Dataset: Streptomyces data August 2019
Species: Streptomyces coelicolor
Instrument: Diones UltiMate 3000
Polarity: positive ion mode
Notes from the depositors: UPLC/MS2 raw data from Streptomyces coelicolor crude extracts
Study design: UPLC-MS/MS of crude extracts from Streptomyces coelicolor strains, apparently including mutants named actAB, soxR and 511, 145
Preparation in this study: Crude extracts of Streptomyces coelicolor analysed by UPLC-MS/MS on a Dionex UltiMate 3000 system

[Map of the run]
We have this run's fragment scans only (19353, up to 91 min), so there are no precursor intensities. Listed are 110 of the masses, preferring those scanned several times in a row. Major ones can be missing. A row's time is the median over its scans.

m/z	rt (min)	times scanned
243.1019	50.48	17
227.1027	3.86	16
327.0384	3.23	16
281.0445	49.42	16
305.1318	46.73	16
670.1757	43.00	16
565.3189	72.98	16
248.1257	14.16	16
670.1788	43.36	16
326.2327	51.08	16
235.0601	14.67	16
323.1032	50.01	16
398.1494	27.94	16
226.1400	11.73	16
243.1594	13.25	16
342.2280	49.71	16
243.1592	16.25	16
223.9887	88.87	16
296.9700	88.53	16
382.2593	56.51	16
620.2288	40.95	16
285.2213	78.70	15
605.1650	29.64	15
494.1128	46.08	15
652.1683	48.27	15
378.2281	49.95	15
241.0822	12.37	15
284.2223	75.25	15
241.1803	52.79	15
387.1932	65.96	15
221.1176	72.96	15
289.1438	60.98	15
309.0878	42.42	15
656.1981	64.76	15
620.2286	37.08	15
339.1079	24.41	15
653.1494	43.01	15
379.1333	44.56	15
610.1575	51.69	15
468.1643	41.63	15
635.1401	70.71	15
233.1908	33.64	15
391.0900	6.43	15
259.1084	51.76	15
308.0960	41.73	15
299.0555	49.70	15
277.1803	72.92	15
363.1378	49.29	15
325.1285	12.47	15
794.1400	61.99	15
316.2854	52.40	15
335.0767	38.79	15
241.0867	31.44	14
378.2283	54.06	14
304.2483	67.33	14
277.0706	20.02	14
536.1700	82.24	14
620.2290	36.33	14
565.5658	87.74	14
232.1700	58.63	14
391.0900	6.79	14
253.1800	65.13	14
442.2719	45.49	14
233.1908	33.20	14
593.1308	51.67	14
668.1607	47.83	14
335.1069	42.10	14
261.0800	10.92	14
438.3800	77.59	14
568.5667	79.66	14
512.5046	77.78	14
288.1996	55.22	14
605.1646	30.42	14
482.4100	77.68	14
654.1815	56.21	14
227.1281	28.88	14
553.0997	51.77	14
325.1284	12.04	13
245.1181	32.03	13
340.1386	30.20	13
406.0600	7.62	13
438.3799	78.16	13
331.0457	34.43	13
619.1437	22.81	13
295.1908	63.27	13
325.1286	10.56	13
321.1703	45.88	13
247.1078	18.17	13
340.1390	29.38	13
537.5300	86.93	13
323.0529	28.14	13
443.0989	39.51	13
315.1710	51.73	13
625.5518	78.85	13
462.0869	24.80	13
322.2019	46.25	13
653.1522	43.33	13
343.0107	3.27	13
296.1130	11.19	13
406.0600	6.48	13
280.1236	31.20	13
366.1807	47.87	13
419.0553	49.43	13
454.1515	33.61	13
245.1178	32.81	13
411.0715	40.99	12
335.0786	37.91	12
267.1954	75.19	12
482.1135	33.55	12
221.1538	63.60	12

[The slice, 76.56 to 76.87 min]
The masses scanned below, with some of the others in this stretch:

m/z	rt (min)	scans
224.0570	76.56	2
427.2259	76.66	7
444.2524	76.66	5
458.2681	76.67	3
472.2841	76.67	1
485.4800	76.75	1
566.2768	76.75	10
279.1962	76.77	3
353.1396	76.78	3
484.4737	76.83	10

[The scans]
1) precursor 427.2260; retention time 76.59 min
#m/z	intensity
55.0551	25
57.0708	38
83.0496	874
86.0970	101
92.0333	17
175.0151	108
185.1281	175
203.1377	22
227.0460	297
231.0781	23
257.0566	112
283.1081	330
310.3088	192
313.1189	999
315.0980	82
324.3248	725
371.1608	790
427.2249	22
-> By mass alone: 86.0970 C5H12N+, 83.0496 C5H7O+.

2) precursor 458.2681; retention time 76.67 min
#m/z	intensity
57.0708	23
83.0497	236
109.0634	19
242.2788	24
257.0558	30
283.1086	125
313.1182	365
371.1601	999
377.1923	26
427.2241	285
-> Precursor loses CH5N to 427.2241. By mass alone: 83.0497 C5H7O+. Formula candidates: C23H41NO6P+ 0.32.

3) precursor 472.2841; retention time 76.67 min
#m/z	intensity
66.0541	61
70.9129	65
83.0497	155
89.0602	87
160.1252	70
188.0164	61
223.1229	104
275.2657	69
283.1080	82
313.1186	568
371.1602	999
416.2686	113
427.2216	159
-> By mass alone: 89.0602 C4H9O2+, 83.0497 C5H7O+.

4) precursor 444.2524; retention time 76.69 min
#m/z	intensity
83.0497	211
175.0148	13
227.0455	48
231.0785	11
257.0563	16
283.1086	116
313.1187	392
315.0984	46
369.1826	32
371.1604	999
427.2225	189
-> Likely formula C22H35O6P ([M+NH4]+, ion C22H39NO6P+).
Possible structures for C22H35O6P [M+NH4]+ (probability):
CC1(C)OCC2(CO1)COP(=O)(Oc1ccc(C(C)(C)C)cc1C(C)(C)C)OC2 (in silico), p=0.12
other, p=0.88
Peak assignments:
83.0497: C5H7O+
227.0455: C10H12O4P+
283.1086: C14H20O4P+
313.1187: C15H22O5P+
315.0984: C14H20O6P+
371.1604: C18H28O6P+
427.2225: C22H36O6P+

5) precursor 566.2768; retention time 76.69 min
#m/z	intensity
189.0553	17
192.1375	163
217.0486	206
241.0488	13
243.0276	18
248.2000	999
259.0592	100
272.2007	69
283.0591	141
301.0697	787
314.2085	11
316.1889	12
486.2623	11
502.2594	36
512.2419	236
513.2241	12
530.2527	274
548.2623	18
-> Best ion formula, uncertain: C32H40NO8+.
Peak assignments:
192.1375: C12H18NO+
217.0486: C12H9O4+
248.2000: C16H26NO+
259.0592: C14H11O5+
272.2007: C18H26NO+
283.0591: C16H11O5+
301.0697: C16H13O6+
512.2419: C32H34NO5+
530.2527: C32H36NO6+

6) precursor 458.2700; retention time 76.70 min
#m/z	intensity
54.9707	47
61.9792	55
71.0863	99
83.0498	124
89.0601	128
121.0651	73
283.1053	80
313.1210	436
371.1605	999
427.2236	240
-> By mass alone: 121.0651 C8H9O+, 89.0601 C4H9O2+, 83.0498 C5H7O+, 71.0863 C5H11+.

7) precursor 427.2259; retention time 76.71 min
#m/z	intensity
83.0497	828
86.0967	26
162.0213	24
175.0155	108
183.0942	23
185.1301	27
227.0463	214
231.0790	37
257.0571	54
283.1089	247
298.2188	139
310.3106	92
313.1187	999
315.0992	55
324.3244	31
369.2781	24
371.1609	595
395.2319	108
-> Appears at about the same time as scan 4, and together they fit one molecule, C22H35O6P, as [M+NH4]+ there and [M+H]+ here. That would make the ion C22H36O6P+.
Peak assignments:
83.0497: C5H7O+
175.0155: C6H8O4P+
227.0463: C10H12O4P+
257.0571: C11H14O5P+
283.1089: C14H20O4P+
313.1187: C15H22O5P+
315.0992: C14H20O6P+
371.1609: C18H28O6P+

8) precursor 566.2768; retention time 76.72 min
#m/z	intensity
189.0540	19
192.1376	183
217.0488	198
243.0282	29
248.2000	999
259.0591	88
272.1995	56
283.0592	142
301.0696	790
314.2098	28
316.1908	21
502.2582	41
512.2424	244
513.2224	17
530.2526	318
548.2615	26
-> Best ion formula, uncertain: C32H40NO8+.
Peak assignments:
192.1376: C12H18NO+
217.0488: C12H9O4+
248.2000: C16H26NO+
259.0591: C14H11O5+
272.1995: C18H26NO+
283.0592: C16H11O5+
301.0696: C16H13O6+
502.2582: C31H36NO5+
512.2424: C32H34NO5+
530.2526: C32H36NO6+

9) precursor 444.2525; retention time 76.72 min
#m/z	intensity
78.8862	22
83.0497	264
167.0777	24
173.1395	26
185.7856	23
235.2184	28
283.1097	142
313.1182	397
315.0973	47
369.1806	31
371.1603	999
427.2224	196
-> Likely formula C22H35O6P ([M+NH4]+, ion C22H39NO6P+).
Possible structures for C22H35O6P [M+NH4]+ (probability):
CC1(C)OCC2(CO1)COP(=O)(Oc1ccc(C(C)(C)C)cc1C(C)(C)C)OC2 (in silico), p=0.12
other, p=0.88
Peak assignments:
83.0497: C5H7O+
283.1097: C14H20O4P+
313.1182: C15H22O5P+
315.0973: C14H20O6P+
371.1603: C18H28O6P+
427.2224: C22H36O6P+

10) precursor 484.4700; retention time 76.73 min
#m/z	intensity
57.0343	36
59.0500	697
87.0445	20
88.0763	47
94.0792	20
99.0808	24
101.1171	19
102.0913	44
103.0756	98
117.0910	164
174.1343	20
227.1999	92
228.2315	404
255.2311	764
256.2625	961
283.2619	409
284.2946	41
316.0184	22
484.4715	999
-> Best ion formula, uncertain: C30H62NO3+. This scan alone may not settle the call.
Peak assignments:
59.0500: C3H7O+
88.0763: C4H10NO+
102.0913: C5H12NO+
103.0756: C5H11O2+
117.0910: C6H13O2+
227.1999: C14H27O2+
228.2315: C14H30NO+
255.2311: C16H31O2+
256.2625: C16H34NO+
283.2619: C18H35O2+
284.2946: C18H38NO+
484.4715: C30H62NO3+ precursor

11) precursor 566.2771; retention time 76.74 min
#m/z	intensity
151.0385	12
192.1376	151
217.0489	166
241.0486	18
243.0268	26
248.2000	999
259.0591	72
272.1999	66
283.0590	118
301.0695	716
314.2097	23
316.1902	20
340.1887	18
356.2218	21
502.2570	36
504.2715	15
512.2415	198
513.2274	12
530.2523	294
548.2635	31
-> Best ion formula, uncertain: C32H40NO8+.
Peak assignments:
192.1376: C12H18NO+
217.0489: C12H9O4+
248.2000: C16H26NO+
259.0591: C14H11O5+
272.1999: C18H26NO+
283.0590: C16H11O5+
301.0695: C16H13O6+
512.2415: C32H34NO5+
530.2523: C32H36NO6+

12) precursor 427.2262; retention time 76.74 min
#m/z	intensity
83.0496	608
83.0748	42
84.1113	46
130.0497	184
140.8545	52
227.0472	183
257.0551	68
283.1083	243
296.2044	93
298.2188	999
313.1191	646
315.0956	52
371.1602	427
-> Appears at about the same time as scan 4, and the two masses fit one molecule, C22H35O6P, as [M+NH4]+ there and [M+H]+ here. Going by this scan only: By mass alone: 130.0497 C5H8NO3+, 83.0496 C5H7O+.

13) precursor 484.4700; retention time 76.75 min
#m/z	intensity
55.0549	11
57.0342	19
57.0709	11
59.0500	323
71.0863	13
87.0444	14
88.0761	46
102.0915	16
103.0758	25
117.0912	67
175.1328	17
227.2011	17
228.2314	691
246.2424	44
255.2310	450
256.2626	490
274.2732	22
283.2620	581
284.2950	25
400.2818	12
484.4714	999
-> Best ion formula, uncertain: C30H62NO3+.
Peak assignments:
59.0500: C3H7O+
88.0761: C4H10NO+
117.0912: C6H13O2+
228.2314: C14H30NO+
246.2424: C14H32NO2+
255.2310: C16H31O2+
256.2626: C16H34NO+
283.2620: C18H35O2+
484.4714: C30H62NO3+ precursor

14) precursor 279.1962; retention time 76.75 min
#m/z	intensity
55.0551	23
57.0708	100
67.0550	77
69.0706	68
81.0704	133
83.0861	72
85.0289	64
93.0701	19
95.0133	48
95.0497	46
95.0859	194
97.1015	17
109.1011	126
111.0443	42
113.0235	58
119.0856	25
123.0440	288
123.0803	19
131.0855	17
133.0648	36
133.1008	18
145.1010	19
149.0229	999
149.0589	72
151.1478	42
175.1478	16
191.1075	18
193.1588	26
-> Composition C17H27O3+; not identified further.

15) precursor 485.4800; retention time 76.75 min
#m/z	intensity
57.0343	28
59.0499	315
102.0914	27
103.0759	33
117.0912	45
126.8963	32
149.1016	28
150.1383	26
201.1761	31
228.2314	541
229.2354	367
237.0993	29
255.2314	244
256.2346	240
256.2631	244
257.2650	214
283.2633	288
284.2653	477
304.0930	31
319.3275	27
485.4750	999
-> By mass alone: 117.0912 C6H13O2+, 103.0759 C5H11O2+, 59.0499 C3H7O+, 57.0343 C3H5O+.

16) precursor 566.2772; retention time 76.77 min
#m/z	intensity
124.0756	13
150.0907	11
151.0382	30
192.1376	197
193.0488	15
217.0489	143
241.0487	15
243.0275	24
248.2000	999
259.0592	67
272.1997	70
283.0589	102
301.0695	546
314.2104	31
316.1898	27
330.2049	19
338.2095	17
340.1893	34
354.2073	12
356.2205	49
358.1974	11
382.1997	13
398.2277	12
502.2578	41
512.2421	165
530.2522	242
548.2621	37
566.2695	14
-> Best ion formula, uncertain: C32H40NO8+.
Peak assignments:
192.1376: C12H18NO+
217.0489: C12H9O4+
248.2000: C16H26NO+
259.0592: C14H11O5+
272.1997: C18H26NO+
283.0589: C16H11O5+
301.0695: C16H13O6+
356.2205: C22H30NO3+
502.2578: C31H36NO5+
512.2421: C32H34NO5+
530.2522: C32H36NO6+
566.2695: C32H40NO8+ precursor

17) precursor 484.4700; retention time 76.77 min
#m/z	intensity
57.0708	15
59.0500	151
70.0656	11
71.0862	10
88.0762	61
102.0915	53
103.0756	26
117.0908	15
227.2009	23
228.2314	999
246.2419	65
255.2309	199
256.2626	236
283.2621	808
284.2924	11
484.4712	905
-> Best ion formula, uncertain: C30H62NO3+.
Peak assignments:
59.0500: C3H7O+
88.0762: C4H10NO+
102.0915: C5H12NO+
228.2314: C14H30NO+
246.2419: C14H32NO2+
255.2309: C16H31O2+
256.2626: C16H34NO+
283.2621: C18H35O2+
484.4712: C30H62NO3+ precursor

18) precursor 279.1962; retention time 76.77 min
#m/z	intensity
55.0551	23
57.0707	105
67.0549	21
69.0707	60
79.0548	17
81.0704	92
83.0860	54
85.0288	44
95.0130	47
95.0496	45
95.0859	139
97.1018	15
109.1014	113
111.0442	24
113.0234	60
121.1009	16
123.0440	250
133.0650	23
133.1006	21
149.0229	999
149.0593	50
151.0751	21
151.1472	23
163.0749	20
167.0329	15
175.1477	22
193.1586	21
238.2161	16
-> Composition C17H27O3+; not identified further.

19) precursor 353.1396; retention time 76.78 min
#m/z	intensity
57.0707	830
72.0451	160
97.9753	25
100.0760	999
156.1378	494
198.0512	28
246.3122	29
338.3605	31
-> By mass alone: 100.0760 C5H10NO+, 72.0451 C3H6NO+.

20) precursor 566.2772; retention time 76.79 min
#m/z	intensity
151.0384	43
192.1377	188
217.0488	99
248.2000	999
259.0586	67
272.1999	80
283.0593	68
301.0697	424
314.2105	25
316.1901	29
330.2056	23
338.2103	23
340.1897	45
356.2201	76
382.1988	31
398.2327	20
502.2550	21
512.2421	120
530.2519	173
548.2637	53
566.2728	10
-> Best ion formula, uncertain: C32H40NO8+.
Peak assignments:
151.0384: C8H7O3+
192.1377: C12H18NO+
217.0488: C12H9O4+
248.2000: C16H26NO+
259.0586: C14H11O5+
272.1999: C18H26NO+
283.0593: C16H11O5+
301.0697: C16H13O6+
340.1897: C21H26NO3+
356.2201: C22H30NO3+
512.2421: C32H34NO5+
530.2519: C32H36NO6+
548.2637: C32H38NO7+
566.2728: C32H40NO8+ precursor

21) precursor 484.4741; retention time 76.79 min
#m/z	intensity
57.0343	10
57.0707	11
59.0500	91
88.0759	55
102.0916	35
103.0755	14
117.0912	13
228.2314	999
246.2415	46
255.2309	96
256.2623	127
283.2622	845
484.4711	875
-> Best ion formula, uncertain: C30H62NO3+.
Peak assignments:
59.0500: C3H7O+
88.0759: C4H10NO+
228.2314: C14H30NO+
246.2415: C14H32NO2+
255.2309: C16H31O2+
256.2623: C16H34NO+
283.2622: C18H35O2+
484.4711: C30H62NO3+ precursor

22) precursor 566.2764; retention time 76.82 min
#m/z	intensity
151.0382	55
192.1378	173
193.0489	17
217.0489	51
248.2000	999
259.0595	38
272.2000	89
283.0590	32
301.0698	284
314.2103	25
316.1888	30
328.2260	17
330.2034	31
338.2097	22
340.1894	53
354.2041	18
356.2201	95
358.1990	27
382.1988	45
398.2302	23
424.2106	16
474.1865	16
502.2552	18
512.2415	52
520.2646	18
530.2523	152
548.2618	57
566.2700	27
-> Best ion formula, uncertain: C32H40NO8+.
Peak assignments:
151.0382: C8H7O3+
192.1378: C12H18NO+
217.0489: C12H9O4+
248.2000: C16H26NO+
272.2000: C18H26NO+
301.0698: C16H13O6+
340.1894: C21H26NO3+
356.2201: C22H30NO3+
382.1988: C23H28NO4+
512.2415: C32H34NO5+
530.2523: C32H36NO6+
548.2618: C32H38NO7+
566.2700: C32H40NO8+ precursor

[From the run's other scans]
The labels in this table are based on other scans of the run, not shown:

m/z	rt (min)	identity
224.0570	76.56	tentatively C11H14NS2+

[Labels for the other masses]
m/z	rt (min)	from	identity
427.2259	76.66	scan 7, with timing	probably [M+H]+ of the molecule that gives 444.2524 (C22H35O6P)
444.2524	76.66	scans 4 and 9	probably C22H35O6P [M+NH4]+
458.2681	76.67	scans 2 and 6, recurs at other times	unknown (perhaps background, or a peak's tail)
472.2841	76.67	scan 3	unknown
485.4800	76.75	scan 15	unknown
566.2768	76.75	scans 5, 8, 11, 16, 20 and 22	tentatively C32H40NO8+
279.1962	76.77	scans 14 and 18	probably C17H27O3+
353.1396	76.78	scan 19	unknown
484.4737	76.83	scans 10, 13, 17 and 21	tentatively C30H62NO3+

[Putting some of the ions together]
- At 76.66 min, 2 masses probably come from one molecule, C22H35O6P: 444.2524 [M+NH4]+ and 427.2259 [M+H]+.